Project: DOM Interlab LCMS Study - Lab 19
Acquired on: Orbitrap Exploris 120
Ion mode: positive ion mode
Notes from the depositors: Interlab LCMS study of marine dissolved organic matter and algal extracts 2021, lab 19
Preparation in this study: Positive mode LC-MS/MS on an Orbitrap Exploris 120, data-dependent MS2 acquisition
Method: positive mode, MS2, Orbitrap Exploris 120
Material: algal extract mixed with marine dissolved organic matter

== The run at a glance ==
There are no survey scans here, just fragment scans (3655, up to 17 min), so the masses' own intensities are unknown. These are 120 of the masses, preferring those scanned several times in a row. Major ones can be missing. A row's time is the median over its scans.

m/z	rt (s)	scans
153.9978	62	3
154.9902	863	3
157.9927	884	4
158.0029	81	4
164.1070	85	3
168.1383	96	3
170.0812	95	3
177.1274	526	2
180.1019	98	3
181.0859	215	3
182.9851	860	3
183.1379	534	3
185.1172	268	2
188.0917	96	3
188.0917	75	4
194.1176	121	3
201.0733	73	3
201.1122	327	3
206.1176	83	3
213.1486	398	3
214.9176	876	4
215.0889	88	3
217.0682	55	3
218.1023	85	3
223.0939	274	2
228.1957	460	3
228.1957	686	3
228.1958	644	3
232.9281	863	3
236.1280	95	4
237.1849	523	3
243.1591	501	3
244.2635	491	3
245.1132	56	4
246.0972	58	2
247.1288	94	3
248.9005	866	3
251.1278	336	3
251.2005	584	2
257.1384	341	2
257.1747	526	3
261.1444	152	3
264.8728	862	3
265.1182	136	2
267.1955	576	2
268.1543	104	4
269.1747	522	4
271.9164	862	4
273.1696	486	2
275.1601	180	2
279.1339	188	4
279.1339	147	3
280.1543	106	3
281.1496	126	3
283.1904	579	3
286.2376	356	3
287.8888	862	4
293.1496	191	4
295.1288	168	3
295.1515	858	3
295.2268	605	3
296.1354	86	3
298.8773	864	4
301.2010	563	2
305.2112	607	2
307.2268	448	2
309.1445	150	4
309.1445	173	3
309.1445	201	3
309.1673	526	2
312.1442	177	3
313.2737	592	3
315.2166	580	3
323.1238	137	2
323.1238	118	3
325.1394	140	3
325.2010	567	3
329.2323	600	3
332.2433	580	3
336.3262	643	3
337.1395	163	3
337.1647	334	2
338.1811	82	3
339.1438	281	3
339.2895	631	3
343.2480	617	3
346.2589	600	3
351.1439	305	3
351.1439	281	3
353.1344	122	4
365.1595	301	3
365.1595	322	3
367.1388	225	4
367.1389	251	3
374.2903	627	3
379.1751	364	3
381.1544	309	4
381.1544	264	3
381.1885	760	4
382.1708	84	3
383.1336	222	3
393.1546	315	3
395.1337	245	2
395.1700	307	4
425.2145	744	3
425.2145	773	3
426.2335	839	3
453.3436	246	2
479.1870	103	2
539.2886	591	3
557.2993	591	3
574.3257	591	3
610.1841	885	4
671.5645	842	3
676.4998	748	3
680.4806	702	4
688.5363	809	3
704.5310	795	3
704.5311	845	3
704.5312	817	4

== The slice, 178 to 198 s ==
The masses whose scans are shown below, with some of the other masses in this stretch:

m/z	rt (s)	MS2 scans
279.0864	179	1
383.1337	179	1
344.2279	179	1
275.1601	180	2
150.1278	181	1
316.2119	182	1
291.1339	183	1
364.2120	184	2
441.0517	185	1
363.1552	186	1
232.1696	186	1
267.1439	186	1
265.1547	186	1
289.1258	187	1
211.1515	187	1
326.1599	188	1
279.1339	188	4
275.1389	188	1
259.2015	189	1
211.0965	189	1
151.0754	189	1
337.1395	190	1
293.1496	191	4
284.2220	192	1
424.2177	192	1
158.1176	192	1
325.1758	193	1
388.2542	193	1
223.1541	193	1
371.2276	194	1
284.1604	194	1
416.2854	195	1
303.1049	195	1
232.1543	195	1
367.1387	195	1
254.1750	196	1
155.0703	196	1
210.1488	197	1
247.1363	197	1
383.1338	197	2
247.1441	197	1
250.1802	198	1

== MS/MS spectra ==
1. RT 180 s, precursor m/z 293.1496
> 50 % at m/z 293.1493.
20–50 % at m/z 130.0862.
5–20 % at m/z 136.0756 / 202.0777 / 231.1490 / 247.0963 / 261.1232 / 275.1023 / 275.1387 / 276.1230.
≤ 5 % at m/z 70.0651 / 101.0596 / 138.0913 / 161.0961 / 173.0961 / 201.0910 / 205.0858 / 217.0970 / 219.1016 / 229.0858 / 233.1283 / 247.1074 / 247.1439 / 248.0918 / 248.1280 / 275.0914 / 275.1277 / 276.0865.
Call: The ion is C15H21N2O4+. A better scan would help confirm this. (p = 0.93).
Peak assignments:
70.0651 C4H8N+
101.0596 C5H9O2+ (C10H12N2O2 lost)
130.0862 C6H12NO2+ (C9H9NO2 lost)
136.0756 C8H10NO+ (C7H11NO3 lost)
138.0913 C8H12NO+ (C7H9NO3 lost)
161.0961 C11H13O+ (C4H8N2O3 lost)
173.0961 C12H13O+ (C3H8N2O3 lost)
201.0910 C13H13O2+ (C2H8N2O2 lost)
205.0858 C12H13O3+ (C3H8N2O lost)
217.0970 C12H13N2O2+ (C3H8O2 lost)
219.1016 C13H15O3+ (C2H6N2O lost)
229.0858 C14H13O3+
231.1490 C14H19N2O+ (CH2O3 lost)
233.1283 C13H17N2O2+ (C2H4O2 lost)
247.0963 C14H15O4+ (CH6N2 lost)
247.1074 C13H15N2O3+ (C2H6O lost)
247.1439 C14H19N2O2+ (CH2O2 lost)
248.0918 C13H14NO4+ (C2H7N lost)
248.1280 C14H18NO3+ (CH3NO lost)
261.1232 C14H17N2O3+ (CH4O lost)
275.1387 C15H19N2O3+ (H2O lost)
276.1230 C15H18NO4+ (NH3 lost)
293.1493 C15H21N2O4+ (precursor)

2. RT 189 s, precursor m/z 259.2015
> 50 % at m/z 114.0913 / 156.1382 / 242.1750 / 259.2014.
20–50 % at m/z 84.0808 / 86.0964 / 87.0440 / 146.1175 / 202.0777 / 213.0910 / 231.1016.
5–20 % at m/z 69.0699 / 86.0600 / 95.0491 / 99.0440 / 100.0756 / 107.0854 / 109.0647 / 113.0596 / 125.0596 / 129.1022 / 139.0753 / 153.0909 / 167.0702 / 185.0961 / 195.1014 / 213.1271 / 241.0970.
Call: C13H27N2O3+; most likely C13H26N2O3 as [M+H]+. No structure assigned. (p = 0.80).
Peak assignments:
69.0699 C5H9+ (C8H18N2O3 lost)
84.0808 C5H10N+ (C8H17NO3 lost)
86.0600 C4H8NO+ (C9H19NO2 lost)
86.0964 C5H12N+ (C8H15NO3 lost)
87.0440 C4H7O2+ (C9H20N2O lost)
95.0491 C6H7O+
99.0440 C5H7O2+ (C8H20N2O lost)
100.0756 C5H10NO+ (C8H17NO2 lost)
107.0854 C8H11+
109.0647 C7H9O+
113.0596 C6H9O2+ (C7H18N2O lost)
114.0913 C6H12NO+ (C7H15NO2 lost)
125.0596 C7H9O2+
129.1022 C6H13N2O+ (C7H14O2 lost)
139.0753 C8H11O2+
146.1175 C7H16NO2+ (C6H11NO lost)
156.1382 C9H18NO+ (C4H9NO2 lost)
242.1750 C13H24NO3+ (NH3 lost)
259.2014 C13H27N2O3+ (precursor)

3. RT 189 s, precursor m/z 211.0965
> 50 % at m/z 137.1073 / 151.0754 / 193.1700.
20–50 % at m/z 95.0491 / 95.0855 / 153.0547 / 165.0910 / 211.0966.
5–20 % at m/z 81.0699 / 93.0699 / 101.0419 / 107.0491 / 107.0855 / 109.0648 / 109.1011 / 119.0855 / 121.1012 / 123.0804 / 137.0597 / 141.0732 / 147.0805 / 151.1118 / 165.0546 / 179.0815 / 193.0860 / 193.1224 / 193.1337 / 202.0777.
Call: C11H15O4+; most likely C11H14O4 as [M+H]+. No structure assigned. (p = 0.78).
Peak assignments:
81.0699 C6H9+ (C5H6O4 lost)
93.0699 C7H9+ (C4H6O4 lost)
95.0491 C6H7O+ (C5H8O3 lost)
95.0855 C7H11+ (C4H4O4 lost)
107.0491 C7H7O+ (C4H8O3 lost)
107.0855 C8H11+ (C3H4O4 lost)
109.0648 C7H9O+ (C4H6O3 lost)
109.1011 C8H13+ (C3H2O4 lost)
119.0855 C9H11+ (C2H4O4 lost)
137.0597 C8H9O2+ (C3H6O2 lost)
147.0805 C10H11O+ (CH2O2 + H2O lost)
151.0754 C9H11O2+ (C2H4O2 lost)
153.0547 C8H9O3+ (C3H6O lost)
165.0546 C9H9O3+ (C2H6O lost)
165.0910 C10H13O2+ (CH2O2 lost)
193.0860 C11H13O3+ (H2O lost)
211.0966 C11H15O4+ (precursor)

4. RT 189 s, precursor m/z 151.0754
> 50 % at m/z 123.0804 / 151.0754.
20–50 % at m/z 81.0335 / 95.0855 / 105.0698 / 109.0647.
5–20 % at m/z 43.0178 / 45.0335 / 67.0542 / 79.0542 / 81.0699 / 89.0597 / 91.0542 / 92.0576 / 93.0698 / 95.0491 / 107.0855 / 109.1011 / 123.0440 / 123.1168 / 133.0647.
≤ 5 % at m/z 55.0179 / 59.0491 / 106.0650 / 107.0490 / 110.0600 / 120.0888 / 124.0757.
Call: The ion is C9H11O2+. (p = 1.00).
Peak assignments:
43.0178 C2H3O+ (C7H8O lost)
45.0335 C2H5O+ (C7H6O lost)
55.0179 C3H3O+ (C6H8O lost)
59.0491 C3H7O+ (C6H4O lost)
67.0542 C5H7+ (C4H4O2 lost)
79.0542 C6H7+ (C3H4O2 lost)
81.0335 C5H5O+ (C4H6O lost)
81.0699 C6H9+ (C3H2O2 lost)
91.0542 C7H7+ (C2H4O2 lost)
93.0698 C7H9+ (C2H2O2 lost)
95.0491 C6H7O+ (C3H4O lost)
95.0855 C7H11+ (C2O2 lost)
105.0698 C8H9+ (CH2O2 lost)
107.0490 C7H7O+ (C2H4O lost)
107.0855 C8H11+ (CO2 lost)
109.0647 C7H9O+ (C2H2O lost)
123.0440 C7H7O2+ (C2H4 lost)
133.0647 C9H9O+ (H2O lost)
151.0754 C9H11O2+ (precursor)

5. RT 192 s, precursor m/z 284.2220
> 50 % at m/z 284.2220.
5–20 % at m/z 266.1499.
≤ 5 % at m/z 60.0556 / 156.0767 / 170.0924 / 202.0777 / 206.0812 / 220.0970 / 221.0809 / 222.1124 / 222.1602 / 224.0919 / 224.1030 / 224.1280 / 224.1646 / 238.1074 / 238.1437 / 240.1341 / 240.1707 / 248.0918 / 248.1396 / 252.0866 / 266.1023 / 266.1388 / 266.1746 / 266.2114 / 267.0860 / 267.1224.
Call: Mass differences fit H2O to 266.2114.

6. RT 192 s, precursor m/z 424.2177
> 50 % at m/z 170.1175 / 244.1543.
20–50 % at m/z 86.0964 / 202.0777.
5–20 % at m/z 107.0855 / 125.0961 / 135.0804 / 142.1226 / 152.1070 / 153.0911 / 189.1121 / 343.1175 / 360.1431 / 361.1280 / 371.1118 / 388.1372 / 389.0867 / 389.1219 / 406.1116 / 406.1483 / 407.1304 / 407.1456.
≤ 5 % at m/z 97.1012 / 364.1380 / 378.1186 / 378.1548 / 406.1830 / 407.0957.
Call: Candidate ion formulas, none certain: C18H34NO10+, score 0.36. Mass differences fit C6H12O6 to 244.1543. By mass alone: 170.1175 C9H16NO2+, 153.0911 C9H13O2+, 152.1070 C9H14NO+, 142.1226 C8H16NO+, 135.0804 C9H11O+, 125.0961 C8H13O+, 107.0855 C8H11+, 86.0964 C5H12N+.

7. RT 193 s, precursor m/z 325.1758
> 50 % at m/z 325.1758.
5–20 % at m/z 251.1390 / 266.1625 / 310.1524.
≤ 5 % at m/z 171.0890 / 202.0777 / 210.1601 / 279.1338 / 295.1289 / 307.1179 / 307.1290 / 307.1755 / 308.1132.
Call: C16H25N2O5+; most likely C16H24N2O5 as [M+H]+. No structure assigned. (p = 0.85).
Structure candidates for C16H24N2O5 [M+H]+, most likely first:
COC1=C(NC2=CCCCC2)CC(O)(CO)CC1=NCC(=O)O (in silico) 0.15
none of these 0.85
Peak assignments:
251.1390 C13H19N2O3+ (C3H6O2 lost)
266.1625 C14H22N2O3+•
279.1338 C14H19N2O4+ (C2H6O lost)
295.1289 C14H19N2O5+ (C2H6 lost)
310.1524 C15H22N2O5+•
325.1758 C16H25N2O5+ (precursor)

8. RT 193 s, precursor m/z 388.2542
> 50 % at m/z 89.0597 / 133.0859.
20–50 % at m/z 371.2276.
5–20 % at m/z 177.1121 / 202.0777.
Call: [M+NH4]+ of C16H34O9: Octaethylene glycol, OCCOCCOCCOCCOCCOCCOCCOCCO. (p = 0.91).
Structure candidates for C16H34O9 [M+NH4]+, most likely first:
Octaethylene glycol, OCCOCCOCCOCCOCCOCCOCCOCCO 0.91
none of these 0.09
Peak assignments:
89.0597 C4H9O2+
133.0859 C6H13O3+
177.1121 C8H17O4+
371.2276 C16H35O9+ (NH3 lost)

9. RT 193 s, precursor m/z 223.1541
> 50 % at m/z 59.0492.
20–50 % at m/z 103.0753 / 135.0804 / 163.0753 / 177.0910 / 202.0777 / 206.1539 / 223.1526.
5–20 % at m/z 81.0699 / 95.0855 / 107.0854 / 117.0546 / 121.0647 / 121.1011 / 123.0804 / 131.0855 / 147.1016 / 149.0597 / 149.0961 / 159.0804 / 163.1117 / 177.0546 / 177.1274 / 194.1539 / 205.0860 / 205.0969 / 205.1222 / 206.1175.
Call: By mass alone: 147.1016 C7H15O3+, 103.0753 C5H11O2+, 59.0492 C3H7O+.

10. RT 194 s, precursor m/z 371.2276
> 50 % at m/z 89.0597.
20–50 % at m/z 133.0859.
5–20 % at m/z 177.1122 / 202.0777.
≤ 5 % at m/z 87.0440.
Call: Comes out with scan 8, and together they fit one molecule, C16H34O9, as [M+NH4]+ there and [M+H]+ here. [M+H]+ of C16H34O9: Octaethylene glycol, OCCOCCOCCOCCOCCOCCOCCOCCO. (p = 0.91).
Structure candidates for C16H34O9 [M+H]+, most likely first:
Octaethylene glycol, OCCOCCOCCOCCOCCOCCOCCOCCO 0.91
none of these 0.09
Peak assignments:
87.0440 C4H7O2+
89.0597 C4H9O2+
133.0859 C6H13O3+
177.1122 C8H17O4+ (C8H18O5 lost)

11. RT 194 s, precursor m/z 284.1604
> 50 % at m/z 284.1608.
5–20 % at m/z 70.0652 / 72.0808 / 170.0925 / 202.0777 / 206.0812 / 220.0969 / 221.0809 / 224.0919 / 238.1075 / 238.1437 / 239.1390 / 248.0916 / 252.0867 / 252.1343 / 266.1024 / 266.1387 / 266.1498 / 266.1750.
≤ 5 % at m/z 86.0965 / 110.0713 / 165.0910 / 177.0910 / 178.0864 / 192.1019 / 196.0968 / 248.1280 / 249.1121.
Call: Tentative composition C13H22N3O4+. This ion alone may not settle the call. (p = 0.62).
Peak assignments:
70.0652 C4H8N+
72.0808 C4H10N+
86.0965 C5H12N+ (C8H10N2O4 lost)
110.0713 C5H8N3+ (C8H14O4 lost)
165.0910 C10H13O2+ (C3H9N3O2 lost)
170.0925 C7H12N3O2+ (C6H10O2 lost)
177.0910 C11H13O2+ (C2H9N3O2 lost)
178.0864 C10H12NO2+ (C3H10N2O2 lost)
192.1019 C11H14NO2+ (C2H8N2O2 lost)
196.0968 C10H14NO3+ (C3H8N2O lost)
206.0812 C11H12NO3+
220.0969 C12H14NO3+
224.0919 C11H14NO4+ (C2H8N2 lost)
238.1075 C12H16NO4+ (CH6N2 lost)
239.1390 C12H19N2O3+ (CH3NO lost)
252.1343 C12H18N3O3+ (CH4O lost)
266.1498 C13H20N3O3+ (H2O lost)
284.1608 C13H22N3O4+ (precursor)

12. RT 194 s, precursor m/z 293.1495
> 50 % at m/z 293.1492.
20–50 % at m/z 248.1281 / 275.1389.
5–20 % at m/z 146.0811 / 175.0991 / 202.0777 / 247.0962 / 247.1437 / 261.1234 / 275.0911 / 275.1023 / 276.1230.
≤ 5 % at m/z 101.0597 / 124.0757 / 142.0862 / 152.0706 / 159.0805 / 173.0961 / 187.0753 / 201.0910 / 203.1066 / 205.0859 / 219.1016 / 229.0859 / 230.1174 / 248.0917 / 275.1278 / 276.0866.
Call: C15H21N2O4+; most likely C15H20N2O4 as [M+H]+. No structure assigned. (p = 0.81).
Structure candidates for C15H20N2O4 [M+H]+, most likely first:
Bripiodionen, CC(C)C1OC(=C2C(=O)C(CC(N)=O)N=C2O)C=CC1C 0.14
Epiderstatin, CC1CC(C)C(O)=NC1=CC(=O)CC1CC(=O)N=C(O)C1 0.09
none of these 0.77
Peak assignments:
101.0597 C5H9O2+ (C10H12N2O2 lost)
124.0757 C7H10NO+ (C8H11NO3 lost)
142.0862 C7H12NO2+ (C8H9NO2 lost)
146.0811 C6H12NO3+ (C9H9NO lost)
152.0706 C8H10NO2+ (C7H11NO2 lost)
159.0805 C11H11O+ (C4H10N2O3 lost)
173.0961 C12H13O+ (C3H8N2O3 lost)
175.0991 C11H13NO+•
187.0753 C12H11O2+ (C3H10N2O2 lost)
201.0910 C13H13O2+ (C2H8N2O2 lost)
203.1066 C13H15O2+ (C2H6N2O2 lost)
205.0859 C12H13O3+ (C3H8N2O lost)
219.1016 C13H15O3+ (C2H6N2O lost)
229.0859 C14H13O3+
230.1174 C14H16NO2+ (CH5NO2 lost)
247.0962 C14H15O4+ (CH6N2 lost)
247.1437 C14H19N2O2+ (CH2O2 lost)
248.0917 C13H14NO4+ (C2H7N lost)
248.1281 C14H18NO3+ (CH3NO lost)
261.1234 C14H17N2O3+ (CH4O lost)
275.1389 C15H19N2O3+ (H2O lost)
276.1230 C15H18NO4+ (NH3 lost)
293.1492 C15H21N2O4+ (precursor)

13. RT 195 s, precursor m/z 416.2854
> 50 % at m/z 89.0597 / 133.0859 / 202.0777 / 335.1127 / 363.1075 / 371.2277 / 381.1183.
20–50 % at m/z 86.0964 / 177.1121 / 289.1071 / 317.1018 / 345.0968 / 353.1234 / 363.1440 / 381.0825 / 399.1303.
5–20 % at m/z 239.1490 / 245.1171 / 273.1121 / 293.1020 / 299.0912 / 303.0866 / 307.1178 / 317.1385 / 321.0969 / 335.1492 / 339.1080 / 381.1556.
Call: Tentative composition C18H42NO9+. A better scan would help confirm this. Some main peaks are unassigned, so the spectrum may be mixed.

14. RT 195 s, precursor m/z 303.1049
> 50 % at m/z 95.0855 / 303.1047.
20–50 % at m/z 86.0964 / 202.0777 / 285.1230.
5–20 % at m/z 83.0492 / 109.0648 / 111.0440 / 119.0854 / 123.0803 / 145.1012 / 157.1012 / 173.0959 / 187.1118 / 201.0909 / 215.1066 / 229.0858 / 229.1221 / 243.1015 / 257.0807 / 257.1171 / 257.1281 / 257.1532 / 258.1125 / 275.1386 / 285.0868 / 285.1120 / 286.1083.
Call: Reads as calcium adduct ion (CaC11H23N2O3S+). (p = 0.54)

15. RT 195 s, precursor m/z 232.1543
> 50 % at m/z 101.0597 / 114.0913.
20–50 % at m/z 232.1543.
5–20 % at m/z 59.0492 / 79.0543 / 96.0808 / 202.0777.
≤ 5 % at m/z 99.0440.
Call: The ion is C11H22NO4+. (p = 1.00).
Peak assignments:
59.0492 C3H7O+ (C8H15NO3 lost)
79.0543 C6H7+
96.0808 C6H10N+ (C5H12O4 lost)
99.0440 C5H7O2+ (C6H15NO2 lost)
101.0597 C5H9O2+ (C6H13NO2 lost)
114.0913 C6H12NO+ (C5H10O3 lost)
232.1543 C11H22NO4+ (precursor)

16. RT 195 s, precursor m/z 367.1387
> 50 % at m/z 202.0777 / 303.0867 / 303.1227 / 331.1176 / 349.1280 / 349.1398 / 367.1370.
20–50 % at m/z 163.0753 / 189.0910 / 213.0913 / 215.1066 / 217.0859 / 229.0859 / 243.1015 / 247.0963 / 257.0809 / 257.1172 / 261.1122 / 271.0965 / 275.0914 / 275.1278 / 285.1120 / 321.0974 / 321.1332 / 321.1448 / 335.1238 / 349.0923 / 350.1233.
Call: C18H23O8+; most likely C18H22O8 as [M+H]+. No structure assigned. (p = 0.94).
Peak assignments:
163.0753 C10H11O2+
189.0910 C12H13O2+ (C6H10O6 lost)
213.0913 C14H13O2+ (C4H10O6 lost)
215.1066 C14H15O2+ (C4H8O6 lost)
217.0859 C13H13O3+ (C5H10O5 lost)
229.0859 C14H13O3+ (C4H10O5 lost)
243.1015 C15H15O3+ (C3H8O5 lost)
247.0963 C14H15O4+ (C4H8O4 lost)
257.0809 C15H13O4+
257.1172 C16H17O3+ (C2H6O5 lost)
261.1122 C15H17O4+ (C3H6O4 lost)
271.0965 C16H15O4+
275.0914 C15H15O5+ (C3H8O3 lost)
275.1278 C16H19O4+ (C2H4O4 lost)
285.1120 C17H17O4+
303.0867 C16H15O6+
303.1227 C17H19O5+ (CH2O2 + H2O lost)
321.0974 C16H17O7+ (C2H6O lost)
321.1332 C17H21O6+ (CH2O2 lost)
331.1176 C18H19O6+ (2 H2O lost)
349.1280 C18H21O7+ (H2O lost)
367.1370 C18H23O8+ (precursor)

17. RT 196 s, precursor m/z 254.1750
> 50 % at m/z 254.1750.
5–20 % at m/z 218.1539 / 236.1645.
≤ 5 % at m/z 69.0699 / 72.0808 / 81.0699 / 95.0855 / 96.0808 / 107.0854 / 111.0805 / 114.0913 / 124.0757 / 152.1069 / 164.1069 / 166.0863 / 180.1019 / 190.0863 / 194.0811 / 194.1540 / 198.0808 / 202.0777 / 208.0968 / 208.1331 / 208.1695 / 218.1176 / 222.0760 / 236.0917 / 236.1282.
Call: The ion is C14H24NO3+. (p = 0.99).
Peak assignments:
69.0699 C5H9+ (C9H15NO3 lost)
72.0808 C4H10N+ (C10H14O3 lost)
81.0699 C6H9+ (C8H15NO3 lost)
95.0855 C7H11+ (C7H13NO3 lost)
96.0808 C6H10N+ (C8H14O3 lost)
107.0854 C8H11+ (C6H13NO3 lost)
111.0805 C7H11O+ (C7H13NO2 lost)
114.0913 C6H12NO+ (C8H12O2 lost)
124.0757 C7H10NO+ (C7H14O2 lost)
152.1069 C9H14NO+ (C5H10O2 lost)
164.1069 C10H14NO+ (C4H10O2 lost)
166.0863 C9H12NO2+ (C5H12O lost)
180.1019 C10H14NO2+ (C4H10O lost)
194.1540 C12H20NO+ (C2H4O2 lost)
208.1331 C12H18NO2+ (C2H6O lost)
208.1695 C13H22NO+ (CH2O2 lost)
218.1539 C14H20NO+ (2 H2O lost)
236.1645 C14H22NO2+ (H2O lost)
254.1750 C14H24NO3+ (precursor)

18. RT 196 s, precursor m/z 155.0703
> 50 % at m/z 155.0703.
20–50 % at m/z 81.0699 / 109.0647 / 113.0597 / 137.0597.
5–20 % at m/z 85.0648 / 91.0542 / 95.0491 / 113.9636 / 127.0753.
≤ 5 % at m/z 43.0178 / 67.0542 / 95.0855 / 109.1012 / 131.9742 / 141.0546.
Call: The ion is C8H11O3+. (p = 0.99).
Peak assignments:
43.0178 C2H3O+ (C6H8O2 lost)
67.0542 C5H7+ (C3H4O3 lost)
81.0699 C6H9+ (C2H2O3 lost)
85.0648 C5H9O+ (C3H2O2 lost)
91.0542 C7H7+ (CH2O2 + H2O lost)
95.0491 C6H7O+ (C2H4O2 lost)
109.0647 C7H9O+ (CH2O2 lost)
113.0597 C6H9O2+ (C2H2O lost)
127.0753 C7H11O2+ (CO lost)
137.0597 C8H9O2+ (H2O lost)
141.0546 C7H9O3+ (CH2 lost)
155.0703 C8H11O3+ (precursor)

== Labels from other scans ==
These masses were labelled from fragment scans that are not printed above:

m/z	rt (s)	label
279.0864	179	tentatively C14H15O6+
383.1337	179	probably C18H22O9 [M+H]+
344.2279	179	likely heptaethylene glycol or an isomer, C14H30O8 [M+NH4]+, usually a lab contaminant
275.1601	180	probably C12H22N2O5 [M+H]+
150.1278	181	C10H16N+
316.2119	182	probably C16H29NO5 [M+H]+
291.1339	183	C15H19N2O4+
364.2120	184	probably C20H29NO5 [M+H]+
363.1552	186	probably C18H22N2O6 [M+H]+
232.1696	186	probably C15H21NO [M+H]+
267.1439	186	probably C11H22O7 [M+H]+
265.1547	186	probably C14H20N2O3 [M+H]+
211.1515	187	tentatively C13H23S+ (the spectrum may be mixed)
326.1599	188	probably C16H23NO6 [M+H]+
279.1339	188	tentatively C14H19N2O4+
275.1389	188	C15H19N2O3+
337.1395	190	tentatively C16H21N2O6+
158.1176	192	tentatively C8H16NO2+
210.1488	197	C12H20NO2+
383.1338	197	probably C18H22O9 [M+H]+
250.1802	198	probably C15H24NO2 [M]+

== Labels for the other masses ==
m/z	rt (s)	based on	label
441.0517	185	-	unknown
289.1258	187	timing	probably [M+Na]+ of the molecule that gives 267.1439 (C11H22O7)
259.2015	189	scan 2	probably C13H26N2O3 [M+H]+
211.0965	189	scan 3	probably C11H14O4 [M+H]+
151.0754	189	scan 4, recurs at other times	C9H11O2+ (perhaps background, or a peak's tail)
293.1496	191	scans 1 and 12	probably C15H20N2O4 [M+H]+
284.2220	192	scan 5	unknown
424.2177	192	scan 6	unknown
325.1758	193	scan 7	probably C16H24N2O5 [M+H]+
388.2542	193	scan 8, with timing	probably [M+NH4]+ of the molecule that gives 371.2276 (Octaethylene glycol), usually a lab contaminant
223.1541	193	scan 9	unknown
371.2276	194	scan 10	Octaethylene glycol, C16H34O9 [M+H]+, usually a lab contaminant
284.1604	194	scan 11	tentatively C13H22N3O4+
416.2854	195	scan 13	tentatively C18H42NO9+ (the spectrum may be mixed), in a PEG-type series, so probably a contaminant
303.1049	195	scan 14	probably a calcium adduct ion
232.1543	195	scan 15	C11H22NO4+
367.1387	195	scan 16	probably C18H22O8 [M+H]+
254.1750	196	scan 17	C14H24NO3+
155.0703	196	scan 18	C8H11O3+
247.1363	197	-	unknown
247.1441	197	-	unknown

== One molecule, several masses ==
- At 186 s, 2 masses probably come from one molecule, C11H22O7: 267.1439 [M+H]+ and 289.1258 [M+Na]+.
- At 194 s, 2 masses probably come from one molecule, Octaethylene glycol (C16H34O9), usually a lab contaminant: 371.2276 [M+H]+ and 388.2542 [M+NH4]+.